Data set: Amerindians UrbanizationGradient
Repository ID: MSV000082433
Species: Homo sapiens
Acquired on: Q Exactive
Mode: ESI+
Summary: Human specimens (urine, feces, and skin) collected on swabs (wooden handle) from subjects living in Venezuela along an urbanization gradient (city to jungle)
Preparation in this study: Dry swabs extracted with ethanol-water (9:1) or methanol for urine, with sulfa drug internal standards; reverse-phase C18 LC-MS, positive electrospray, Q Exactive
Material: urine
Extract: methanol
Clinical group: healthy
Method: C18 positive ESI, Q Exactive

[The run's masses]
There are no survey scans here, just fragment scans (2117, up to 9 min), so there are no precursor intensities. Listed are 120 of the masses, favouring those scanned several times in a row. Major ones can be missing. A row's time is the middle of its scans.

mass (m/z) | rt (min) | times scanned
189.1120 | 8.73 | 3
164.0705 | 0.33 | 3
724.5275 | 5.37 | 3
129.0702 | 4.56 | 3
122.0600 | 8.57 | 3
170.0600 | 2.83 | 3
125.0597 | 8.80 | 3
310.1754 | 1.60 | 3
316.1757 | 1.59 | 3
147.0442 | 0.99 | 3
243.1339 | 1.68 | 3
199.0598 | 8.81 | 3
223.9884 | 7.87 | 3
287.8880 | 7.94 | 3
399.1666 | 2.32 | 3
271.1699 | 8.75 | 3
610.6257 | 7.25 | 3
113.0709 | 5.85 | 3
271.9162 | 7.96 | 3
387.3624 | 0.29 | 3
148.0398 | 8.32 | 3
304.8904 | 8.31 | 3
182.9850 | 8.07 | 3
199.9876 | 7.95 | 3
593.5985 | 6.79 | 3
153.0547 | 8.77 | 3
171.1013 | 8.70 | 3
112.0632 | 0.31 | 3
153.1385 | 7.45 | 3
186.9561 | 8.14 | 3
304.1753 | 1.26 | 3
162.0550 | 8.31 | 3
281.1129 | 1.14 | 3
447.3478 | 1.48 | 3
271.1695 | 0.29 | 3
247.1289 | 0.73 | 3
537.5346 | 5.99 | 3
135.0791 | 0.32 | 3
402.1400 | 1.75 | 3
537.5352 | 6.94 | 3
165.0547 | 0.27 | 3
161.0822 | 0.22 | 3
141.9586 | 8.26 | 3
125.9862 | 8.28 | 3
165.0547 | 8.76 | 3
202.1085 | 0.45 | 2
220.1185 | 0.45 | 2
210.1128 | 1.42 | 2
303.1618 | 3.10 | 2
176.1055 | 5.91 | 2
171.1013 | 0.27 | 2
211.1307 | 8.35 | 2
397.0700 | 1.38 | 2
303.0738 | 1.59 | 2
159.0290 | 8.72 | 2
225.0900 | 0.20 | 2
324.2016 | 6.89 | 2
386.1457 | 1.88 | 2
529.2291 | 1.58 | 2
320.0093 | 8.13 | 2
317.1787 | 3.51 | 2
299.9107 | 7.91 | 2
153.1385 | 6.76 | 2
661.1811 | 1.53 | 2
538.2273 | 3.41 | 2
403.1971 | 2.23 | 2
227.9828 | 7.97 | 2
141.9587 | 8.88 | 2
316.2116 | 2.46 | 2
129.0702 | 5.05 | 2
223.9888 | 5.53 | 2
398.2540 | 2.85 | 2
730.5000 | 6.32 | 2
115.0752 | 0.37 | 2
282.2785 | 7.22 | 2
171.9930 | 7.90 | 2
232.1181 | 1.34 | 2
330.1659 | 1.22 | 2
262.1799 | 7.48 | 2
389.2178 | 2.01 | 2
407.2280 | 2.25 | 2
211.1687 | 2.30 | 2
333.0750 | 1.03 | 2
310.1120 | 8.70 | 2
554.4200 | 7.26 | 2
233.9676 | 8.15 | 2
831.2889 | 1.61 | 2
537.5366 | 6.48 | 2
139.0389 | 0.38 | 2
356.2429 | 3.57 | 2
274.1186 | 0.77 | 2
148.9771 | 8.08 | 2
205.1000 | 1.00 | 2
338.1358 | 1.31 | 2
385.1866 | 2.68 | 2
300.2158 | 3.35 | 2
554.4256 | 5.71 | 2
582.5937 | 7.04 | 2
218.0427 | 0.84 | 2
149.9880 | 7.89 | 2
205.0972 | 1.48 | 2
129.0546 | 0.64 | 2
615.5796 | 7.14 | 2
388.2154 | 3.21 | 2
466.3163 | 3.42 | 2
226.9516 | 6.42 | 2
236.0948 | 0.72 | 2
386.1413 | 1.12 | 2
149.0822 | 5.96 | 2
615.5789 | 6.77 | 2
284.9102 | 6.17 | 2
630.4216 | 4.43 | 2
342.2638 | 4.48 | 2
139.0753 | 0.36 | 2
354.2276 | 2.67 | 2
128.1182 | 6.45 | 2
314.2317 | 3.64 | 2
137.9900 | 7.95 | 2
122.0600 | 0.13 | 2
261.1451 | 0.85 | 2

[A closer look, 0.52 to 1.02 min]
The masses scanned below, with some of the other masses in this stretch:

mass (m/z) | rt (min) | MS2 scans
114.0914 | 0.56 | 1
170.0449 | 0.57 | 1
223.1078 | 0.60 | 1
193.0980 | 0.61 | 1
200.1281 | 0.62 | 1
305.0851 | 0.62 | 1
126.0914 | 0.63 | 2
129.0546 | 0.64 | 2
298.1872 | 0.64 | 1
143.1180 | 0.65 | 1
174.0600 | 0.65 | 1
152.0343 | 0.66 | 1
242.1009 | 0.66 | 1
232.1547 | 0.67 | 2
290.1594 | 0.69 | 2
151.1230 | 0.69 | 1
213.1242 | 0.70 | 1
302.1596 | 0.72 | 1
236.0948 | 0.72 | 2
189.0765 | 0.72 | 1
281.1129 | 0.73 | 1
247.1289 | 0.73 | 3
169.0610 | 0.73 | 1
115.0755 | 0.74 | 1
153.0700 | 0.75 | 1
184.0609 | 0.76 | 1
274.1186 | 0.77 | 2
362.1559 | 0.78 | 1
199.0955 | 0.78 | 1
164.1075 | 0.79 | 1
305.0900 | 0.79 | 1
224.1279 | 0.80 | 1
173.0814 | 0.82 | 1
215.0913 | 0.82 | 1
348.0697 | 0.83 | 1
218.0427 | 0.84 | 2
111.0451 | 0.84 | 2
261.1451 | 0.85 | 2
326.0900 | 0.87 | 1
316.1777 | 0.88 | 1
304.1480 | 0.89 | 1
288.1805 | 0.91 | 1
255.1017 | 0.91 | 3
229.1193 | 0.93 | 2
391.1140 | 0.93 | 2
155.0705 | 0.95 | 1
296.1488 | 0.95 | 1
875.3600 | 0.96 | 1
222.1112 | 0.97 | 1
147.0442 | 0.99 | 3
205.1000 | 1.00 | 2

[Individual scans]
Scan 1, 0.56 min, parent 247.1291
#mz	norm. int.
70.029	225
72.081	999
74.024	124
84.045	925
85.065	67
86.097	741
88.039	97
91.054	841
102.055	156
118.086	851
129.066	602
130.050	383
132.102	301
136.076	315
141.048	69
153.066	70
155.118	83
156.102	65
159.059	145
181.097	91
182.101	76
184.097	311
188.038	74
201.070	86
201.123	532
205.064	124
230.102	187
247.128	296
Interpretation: Tentatively gamma-glutamylvaline, CC(C)C(NC(=O)CCC(N)C(=O)O)C(=O)O or a related isomer (C10H18N2O5, [M+H]+). Class: Carboxylic acids and derivatives.
Fragment ions:
  247.128: C10H19N2O5+ precursor
  230.102: C10H16NO5+
  201.123: C9H17N2O3+
  184.097: C9H14NO3+
  181.097: C9H13N2O2+
  156.102: C8H14NO2+
  155.118: C8H15N2O+
  153.066: C7H9N2O2+
  136.076: C8H10NO+
  132.102: C6H14NO2+
  130.050: C5H8NO3+
  129.066: C5H9N2O2+
  118.086: C5H12NO2+
  102.055: C4H8NO2+
  91.054: C7H7+
  88.039: C3H6NO2+
  86.097: C5H12N+
  85.065: C5H9O+
  84.045: C4H6NO+
  74.024: C2H4NO2+
  72.081: C4H10N+
  70.029: C3H4NO+
Possible structures for C10H18N2O5 [M+H]+ (probability):
  gamma-glutamylvaline, CC(C)C(NC(=O)CCC(N)C(=O)O)C(=O)O: 0.26
  2-amino-5-[[(1S)-1-carboxybutyl]amino]-5-oxopentanoic acid, CCCC(NC(=O)CCC(N)C(=O)O)C(=O)O: 0.06
  none of these: 0.68

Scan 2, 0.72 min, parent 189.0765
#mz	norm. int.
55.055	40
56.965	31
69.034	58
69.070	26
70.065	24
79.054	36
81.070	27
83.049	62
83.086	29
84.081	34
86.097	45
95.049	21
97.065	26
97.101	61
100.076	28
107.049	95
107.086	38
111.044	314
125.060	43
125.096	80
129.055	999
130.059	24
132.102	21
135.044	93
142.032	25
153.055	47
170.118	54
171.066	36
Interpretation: C8H13O5+; most likely C8H12O5 as [M+H]+. No structure assigned.
Fragment ions:
  153.055: C8H9O3+
  135.044: C8H7O2+
  129.055: C6H9O3+
  125.060: C7H9O2+
  111.044: C6H7O2+
  107.049: C7H7O+
  83.049: C5H7O+
  69.034: C4H5O+
  55.055: C4H7+

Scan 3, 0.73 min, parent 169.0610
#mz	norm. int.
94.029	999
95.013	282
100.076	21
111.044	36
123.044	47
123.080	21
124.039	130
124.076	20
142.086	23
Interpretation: C7H9N2O3+; most likely C7H8N2O3 as [M+H]+. No structure assigned.
Fragment ions:
  124.039: C6H6NO2+
  95.013: C5H3O2+
  94.029: C5H4NO+

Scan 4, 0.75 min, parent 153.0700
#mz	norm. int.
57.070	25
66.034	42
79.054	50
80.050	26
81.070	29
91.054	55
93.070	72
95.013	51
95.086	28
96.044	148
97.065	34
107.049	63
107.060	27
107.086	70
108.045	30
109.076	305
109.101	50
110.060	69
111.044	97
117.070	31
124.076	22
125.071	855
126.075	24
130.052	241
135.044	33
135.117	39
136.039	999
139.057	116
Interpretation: Formula: undetermined. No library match.

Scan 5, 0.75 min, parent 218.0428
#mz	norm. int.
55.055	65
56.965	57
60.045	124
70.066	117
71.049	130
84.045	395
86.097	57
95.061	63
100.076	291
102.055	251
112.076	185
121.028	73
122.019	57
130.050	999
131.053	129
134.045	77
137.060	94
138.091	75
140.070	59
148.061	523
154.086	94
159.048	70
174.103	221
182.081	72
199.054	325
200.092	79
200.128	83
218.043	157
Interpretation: By mass alone: 130.050 C5H8NO3+, 84.045 C4H6NO+, 71.049 C4H7O+, 60.045 C2H6NO+, 55.055 C4H7+. Formula: undetermined. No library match.

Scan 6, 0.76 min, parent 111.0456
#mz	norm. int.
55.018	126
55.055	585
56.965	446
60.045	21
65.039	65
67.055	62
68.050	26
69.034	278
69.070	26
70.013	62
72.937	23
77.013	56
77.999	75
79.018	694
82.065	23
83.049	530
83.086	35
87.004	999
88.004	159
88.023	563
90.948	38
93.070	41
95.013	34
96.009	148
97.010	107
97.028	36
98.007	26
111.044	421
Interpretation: Composition C6H7O2+; not identified further.

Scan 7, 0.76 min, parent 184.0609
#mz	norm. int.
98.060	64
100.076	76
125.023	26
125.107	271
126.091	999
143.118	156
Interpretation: Ion formula probably C8H10NO4+. May be an in-source fragment. Some main peaks are unassigned, so the spectrum may be mixed.

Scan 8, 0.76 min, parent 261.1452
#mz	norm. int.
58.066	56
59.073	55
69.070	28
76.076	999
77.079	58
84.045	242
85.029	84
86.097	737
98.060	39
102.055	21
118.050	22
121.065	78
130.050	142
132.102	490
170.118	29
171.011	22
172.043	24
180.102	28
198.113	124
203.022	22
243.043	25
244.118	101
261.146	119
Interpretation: Tentatively gamma-Glutamylleucine, CC(C)CC(NC(=O)CCC(N)C(=O)O)C(=O)O or a related isomer (C11H20N2O5, [M+H]+). Class: Carboxylic acids and derivatives.
Fragment ions:
  261.146: C11H21N2O5+ precursor
  244.118: C11H18NO5+
  198.113: C10H16NO3+
  132.102: C6H14NO2+
  130.050: C5H8NO3+
  121.065: C8H9O+
  86.097: C5H12N+
  85.029: C4H5O2+
  84.045: C4H6NO+
  76.076: C3H10NO+
  58.066: C3H8N+

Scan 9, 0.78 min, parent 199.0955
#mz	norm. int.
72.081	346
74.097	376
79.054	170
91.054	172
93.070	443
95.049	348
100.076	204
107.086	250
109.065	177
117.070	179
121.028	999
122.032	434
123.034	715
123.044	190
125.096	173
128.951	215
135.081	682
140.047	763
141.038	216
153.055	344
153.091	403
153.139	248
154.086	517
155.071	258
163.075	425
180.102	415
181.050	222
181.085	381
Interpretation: Mass differences fit H2O to 181.085, 2 H2O to 163.075, CH2O2 to 153.091, CH2O2 + H2O to 135.081. By mass alone: 155.071 C8H11O3+, 153.055 C8H9O3+, 107.086 C8H11+, 93.070 C7H9+, 91.054 C7H7+, 79.054 C6H7+. Formula: undetermined. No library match.

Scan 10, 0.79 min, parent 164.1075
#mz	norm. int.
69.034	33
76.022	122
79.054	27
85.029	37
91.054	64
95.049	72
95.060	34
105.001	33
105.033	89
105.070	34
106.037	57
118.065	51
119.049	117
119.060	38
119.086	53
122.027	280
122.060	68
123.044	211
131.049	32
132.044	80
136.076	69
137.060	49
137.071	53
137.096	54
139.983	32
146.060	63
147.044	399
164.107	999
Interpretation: Ion formula probably C10H14NO+. May be an in-source fragment.

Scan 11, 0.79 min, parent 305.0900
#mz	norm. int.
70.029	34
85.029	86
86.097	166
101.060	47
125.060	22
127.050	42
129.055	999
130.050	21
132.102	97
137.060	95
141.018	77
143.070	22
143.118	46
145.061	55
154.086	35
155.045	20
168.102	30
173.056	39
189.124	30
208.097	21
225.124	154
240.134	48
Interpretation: Ion formula probably C13H18KN2O4+. This ion alone may not settle the call.
Fragment ions:
  225.124: C11H17N2O3+
  145.061: C5H9N2O3+
  143.118: C7H15N2O+
  141.018: C6H5O4+
  137.060: C8H9O2+
  132.102: C6H14NO2+
  129.055: C6H9O3+
  127.050: C5H7N2O2+
  101.060: C5H9O2+
  86.097: C5H12N+
  85.029: C4H5O2+

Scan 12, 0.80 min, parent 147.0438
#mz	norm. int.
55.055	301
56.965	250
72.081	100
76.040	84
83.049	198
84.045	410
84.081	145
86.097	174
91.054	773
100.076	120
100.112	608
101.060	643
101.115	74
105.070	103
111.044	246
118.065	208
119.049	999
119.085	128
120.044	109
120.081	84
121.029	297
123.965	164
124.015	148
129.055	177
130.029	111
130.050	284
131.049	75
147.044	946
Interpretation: Mass differences fit CO to 119.049. By mass alone: 111.044 C6H7O2+, 91.054 C7H7+, 84.081 C5H10N+, 84.045 C4H6NO+, 83.049 C5H7O+, 72.081 C4H10N+, 55.055 C4H7+. Formula: undetermined. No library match.

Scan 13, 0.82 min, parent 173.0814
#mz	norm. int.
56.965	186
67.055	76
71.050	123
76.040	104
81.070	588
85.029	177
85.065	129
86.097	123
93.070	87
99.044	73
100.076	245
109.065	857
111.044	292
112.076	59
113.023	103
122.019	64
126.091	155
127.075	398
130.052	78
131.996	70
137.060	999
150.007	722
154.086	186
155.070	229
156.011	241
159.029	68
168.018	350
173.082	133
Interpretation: Mass differences fit H2O to 155.070, 2 H2O to 137.060, CH2O2 to 127.075, CH2O2 + H2O to 109.065. By mass alone: 155.070 C8H11O3+, 113.023 C5H5O3+, 112.076 C6H10NO+, 93.070 C7H9+, 85.065 C5H9O+, 85.029 C4H5O2+, 81.070 C6H9+, 71.050 C4H7O+, 67.055 C5H7+. Formula: undetermined. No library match.

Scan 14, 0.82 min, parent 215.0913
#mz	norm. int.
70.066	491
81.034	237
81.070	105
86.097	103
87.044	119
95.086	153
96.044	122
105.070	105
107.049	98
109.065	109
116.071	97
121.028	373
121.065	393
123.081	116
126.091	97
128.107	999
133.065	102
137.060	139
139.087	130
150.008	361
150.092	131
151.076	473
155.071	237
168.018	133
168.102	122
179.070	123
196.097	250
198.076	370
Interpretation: Mass differences fit 2 H2O to 179.070, C2H4O2 to 155.071, CH2O2 + H2O to 151.076. By mass alone: 155.071 C8H11O3+, 150.092 C9H12NO+, 123.081 C8H11O+, 121.065 C8H9O+, 109.065 C7H9O+, 107.049 C7H7O+, 105.070 C8H9+, 95.086 C7H11+, 87.044 C4H7O2+, 81.070 C6H9+, 81.034 C5H5O+, 70.066 C4H8N+. Formula: undetermined. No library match.

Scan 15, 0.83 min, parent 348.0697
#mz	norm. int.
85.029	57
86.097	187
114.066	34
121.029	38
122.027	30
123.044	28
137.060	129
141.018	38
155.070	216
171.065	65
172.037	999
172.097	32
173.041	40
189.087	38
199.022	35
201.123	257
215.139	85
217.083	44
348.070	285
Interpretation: C14H15NNaO8+; most likely C14H15NO8 as [M+Na]+. No structure assigned.
Fragment ions:
  348.070: C14H15NNaO8+ precursor
  217.083: C11H14NaO3+
  172.037: C8H7NNaO2+
  171.065: C8H11O4+
  155.070: C8H11O3+
  137.060: C8H9O2+
  85.029: C4H5O2+
Possible structures for C14H15NO8 [M+Na]+ (probability):
  Dihyroxy-1H-indole glucuronide I, O=C(O)C1OC(Oc2cc3[nH]ccc3cc2O)C(O)C(O)C1O: 0.08
  O=C1Nc2ccccc2C1OC1OC(C(=O)O)C(O)C(O)C1O (in silico): 0.05
  none of these: 0.87

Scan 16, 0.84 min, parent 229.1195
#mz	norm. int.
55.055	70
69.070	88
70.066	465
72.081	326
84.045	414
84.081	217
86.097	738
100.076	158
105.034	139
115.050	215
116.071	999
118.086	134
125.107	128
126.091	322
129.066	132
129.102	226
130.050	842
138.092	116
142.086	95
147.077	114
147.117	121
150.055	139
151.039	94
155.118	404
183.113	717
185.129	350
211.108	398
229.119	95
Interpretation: C10H17N2O4+; most likely C10H16N2O4 as [M+H]+. No structure assigned. Class: Carboxylic acids and derivatives. A better scan would help confirm this.
Fragment ions:
  229.119: C10H17N2O4+ precursor
  211.108: C10H15N2O3+
  185.129: C9H17N2O2+
  183.113: C9H15N2O2+
  155.118: C8H15N2O+
  151.039: C8H7O3+
  150.055: C8H8NO2+
  147.077: C5H11N2O3+
  142.086: C7H12NO2+
  138.092: C8H12NO+
  130.050: C5H8NO3+
  129.102: C6H13N2O+
  129.066: C5H9N2O2+
  126.091: C7H12NO+
  125.107: C7H13N2+
  118.086: C5H12NO2+
  116.071: C5H10NO2+
  115.050: C4H7N2O2+
  105.034: C7H5O+
  100.076: C5H10NO+
  86.097: C5H12N+
  84.081: C5H10N+
  84.045: C4H6NO+
  72.081: C4H10N+
  70.066: C4H8N+
  69.070: C5H9+
  55.055: C4H7+

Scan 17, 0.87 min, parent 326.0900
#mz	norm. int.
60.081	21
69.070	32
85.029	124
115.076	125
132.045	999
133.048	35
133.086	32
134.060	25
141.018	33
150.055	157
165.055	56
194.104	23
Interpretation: Appears at about the same time as scan 15, and the two masses fit one molecule, C14H15NO8, as [M+Na]+ there and [M+H]+ here. Going by this scan only: Ranked ion formulas (unconfirmed): C11H20NO8S+, score 0.52; C13H17N3O5P+, score 0.24; C14H17ClN3O4+, score 0.12. If right, neutral C11H19NO8S, [M+H]+. If C11H20NO8S+: assigned product ions: 165.055 C9H9O3+, 150.055 C8H8NO2+, 132.045 C8H6NO+, 115.076 C6H11O2+, 85.029 C4H5O2+. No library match.

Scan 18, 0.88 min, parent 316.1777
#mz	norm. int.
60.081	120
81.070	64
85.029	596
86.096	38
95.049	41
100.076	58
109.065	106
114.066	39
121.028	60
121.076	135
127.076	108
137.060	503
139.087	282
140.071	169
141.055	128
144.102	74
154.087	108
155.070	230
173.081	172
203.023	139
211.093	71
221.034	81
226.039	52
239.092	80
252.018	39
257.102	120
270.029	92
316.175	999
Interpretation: A weak lead: CAR 8:2;O2, C15H25NO6, [M+H]+.
Fragment ions:
  316.175: C15H26NO6+ precursor
  257.102: C12H17O6+
  239.092: C12H15O5+
  173.081: C8H13O4+
  155.070: C8H11O3+
  154.087: C8H12NO2+
  144.102: C7H14NO2+
  141.055: C7H9O3+
  140.071: C7H10NO2+
  137.060: C8H9O2+
  127.076: C7H11O2+
  121.028: C7H5O2+
  109.065: C7H9O+
  100.076: C5H10NO+
  95.049: C6H7O+
  86.096: C5H12N+
  85.029: C4H5O2+
  81.070: C6H9+
  60.081: C3H10N+

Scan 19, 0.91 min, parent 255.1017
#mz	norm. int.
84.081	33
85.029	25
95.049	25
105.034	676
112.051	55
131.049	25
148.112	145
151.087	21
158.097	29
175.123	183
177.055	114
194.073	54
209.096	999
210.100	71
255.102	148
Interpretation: Likely Ketoprofen, CC(C(=O)O)c1cccc(C(=O)c2ccccc2)c1 or a close isomer (C16H14O3, [M+H]+).
Fragment ions:
  255.102: C16H15O3+ precursor
  209.096: C15H13O+
  177.055: C10H9O3+
  105.034: C7H5O+
Possible structures for C16H14O3 [M+H]+ (probability):
  Ketoprofen, CC(C(=O)O)c1cccc(C(=O)c2ccccc2)c1: 0.49
  1-(4-benzoylphenyl)-2-hydroxypropan-1-one, CC(O)C(=O)c1ccc(C(=O)c2ccccc2)cc1: 0.09
  none of these: 0.42

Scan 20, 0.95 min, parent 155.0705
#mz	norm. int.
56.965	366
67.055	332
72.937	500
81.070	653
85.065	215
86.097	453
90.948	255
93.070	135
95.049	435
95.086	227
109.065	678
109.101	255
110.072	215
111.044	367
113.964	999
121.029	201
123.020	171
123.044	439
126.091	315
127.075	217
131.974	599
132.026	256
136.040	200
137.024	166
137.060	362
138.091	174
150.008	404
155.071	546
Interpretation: Mass differences fit CH4O to 123.044, CH2O2 to 109.065, C2H4O2 to 95.049, C2H2O3 to 81.070. By mass alone: 95.086 C7H11+, 93.070 C7H9+, 85.065 C5H9O+, 81.070 C6H9+, 67.055 C5H7+. Formula: undetermined. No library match.

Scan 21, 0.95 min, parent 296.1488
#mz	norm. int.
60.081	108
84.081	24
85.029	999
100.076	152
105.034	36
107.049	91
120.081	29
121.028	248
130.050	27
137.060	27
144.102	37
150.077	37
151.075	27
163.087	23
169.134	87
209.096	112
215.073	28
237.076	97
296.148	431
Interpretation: C15H22NO5+; most likely C15H21NO5 as [M+H]+. No structure assigned.
Fragment ions:
  296.148: C15H22NO5+ precursor
  237.076: C12H13O5+
  121.028: C7H5O2+
  107.049: C7H7O+
  100.076: C5H10NO+
  85.029: C4H5O2+
  60.081: C3H10N+
Possible structures for C15H21NO5 [M+H]+ (probability):
  4-hydroxyphenylacetoylcarnitine, C[N+](C)(C)CC(CC(=O)[O-])OC(=O)Cc1ccc(O)cc1: 0.25
  none of these: 0.75

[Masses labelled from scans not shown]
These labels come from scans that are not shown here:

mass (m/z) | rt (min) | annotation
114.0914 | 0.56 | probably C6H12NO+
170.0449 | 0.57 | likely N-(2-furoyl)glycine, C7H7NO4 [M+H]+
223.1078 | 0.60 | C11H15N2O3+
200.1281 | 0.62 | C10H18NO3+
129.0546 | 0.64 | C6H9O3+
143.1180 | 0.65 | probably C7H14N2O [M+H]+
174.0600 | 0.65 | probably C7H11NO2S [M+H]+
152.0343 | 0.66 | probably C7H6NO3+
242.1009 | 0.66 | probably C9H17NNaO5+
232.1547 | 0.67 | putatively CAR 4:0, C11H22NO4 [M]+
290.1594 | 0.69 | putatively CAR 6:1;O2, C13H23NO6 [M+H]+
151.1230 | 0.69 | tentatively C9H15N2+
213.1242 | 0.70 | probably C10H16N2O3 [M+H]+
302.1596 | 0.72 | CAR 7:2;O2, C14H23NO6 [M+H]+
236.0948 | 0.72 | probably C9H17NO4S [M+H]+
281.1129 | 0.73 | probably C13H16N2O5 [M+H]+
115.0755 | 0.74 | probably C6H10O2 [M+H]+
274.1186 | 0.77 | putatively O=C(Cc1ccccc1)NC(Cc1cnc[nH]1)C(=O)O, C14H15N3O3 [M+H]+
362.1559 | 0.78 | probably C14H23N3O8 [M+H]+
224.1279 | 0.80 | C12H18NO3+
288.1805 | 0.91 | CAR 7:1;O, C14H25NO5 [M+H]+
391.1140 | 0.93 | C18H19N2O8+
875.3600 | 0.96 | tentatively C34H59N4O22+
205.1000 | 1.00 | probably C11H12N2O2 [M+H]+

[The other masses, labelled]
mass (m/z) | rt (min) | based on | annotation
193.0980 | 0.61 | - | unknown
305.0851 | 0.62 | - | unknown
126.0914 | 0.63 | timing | probably [M+H-NH3]+ of the molecule that gives 143.1180 (C7H14N2O)
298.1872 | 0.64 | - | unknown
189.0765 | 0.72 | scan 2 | probably C8H12O5 [M+H]+
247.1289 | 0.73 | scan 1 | tentatively gamma-glutamylvaline or an isomer, C10H18N2O5 [M+H]+
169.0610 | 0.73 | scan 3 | probably C7H8N2O3 [M+H]+
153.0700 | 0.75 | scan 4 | unknown
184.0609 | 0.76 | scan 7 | tentatively C8H10NO4+ (the spectrum may be mixed)
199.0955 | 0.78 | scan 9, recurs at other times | unknown (perhaps background, or a peak's tail)
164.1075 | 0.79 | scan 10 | tentatively C10H14NO+
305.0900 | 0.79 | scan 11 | tentatively C13H18KN2O4+
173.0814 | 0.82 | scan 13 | unknown
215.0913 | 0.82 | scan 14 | unknown
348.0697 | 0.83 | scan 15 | probably C14H15NO8 [M+Na]+
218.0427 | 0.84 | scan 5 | unknown
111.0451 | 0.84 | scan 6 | probably C6H7O2+
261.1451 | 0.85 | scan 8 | tentatively gamma-Glutamylleucine or an isomer, C11H20N2O5 [M+H]+
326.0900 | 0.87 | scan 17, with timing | probably [M+H]+ of the molecule that gives 348.0697 (C14H15NO8)
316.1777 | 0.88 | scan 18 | tentatively CAR 8:2;O2, C15H25NO6 [M+H]+
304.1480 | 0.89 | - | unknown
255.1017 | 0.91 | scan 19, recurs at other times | likely Ketoprofen or an isomer, C16H14O3 [M+H]+ (perhaps background, or a peak's tail)
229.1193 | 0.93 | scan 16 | probably C10H16N2O4 [M+H]+
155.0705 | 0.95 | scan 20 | unknown
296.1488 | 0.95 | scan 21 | probably C15H21NO5 [M+H]+
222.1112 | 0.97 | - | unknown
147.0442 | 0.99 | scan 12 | unknown

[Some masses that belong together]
- At 0.65 min, 2 masses probably come from one molecule, C7H14N2O: 143.1180 [M+H]+ and 126.0914 [M+H-NH3]+.
- At 0.83 min, 2 masses probably come from one molecule, C14H15NO8: 348.0697 [M+Na]+ and 326.0900 [M+H]+.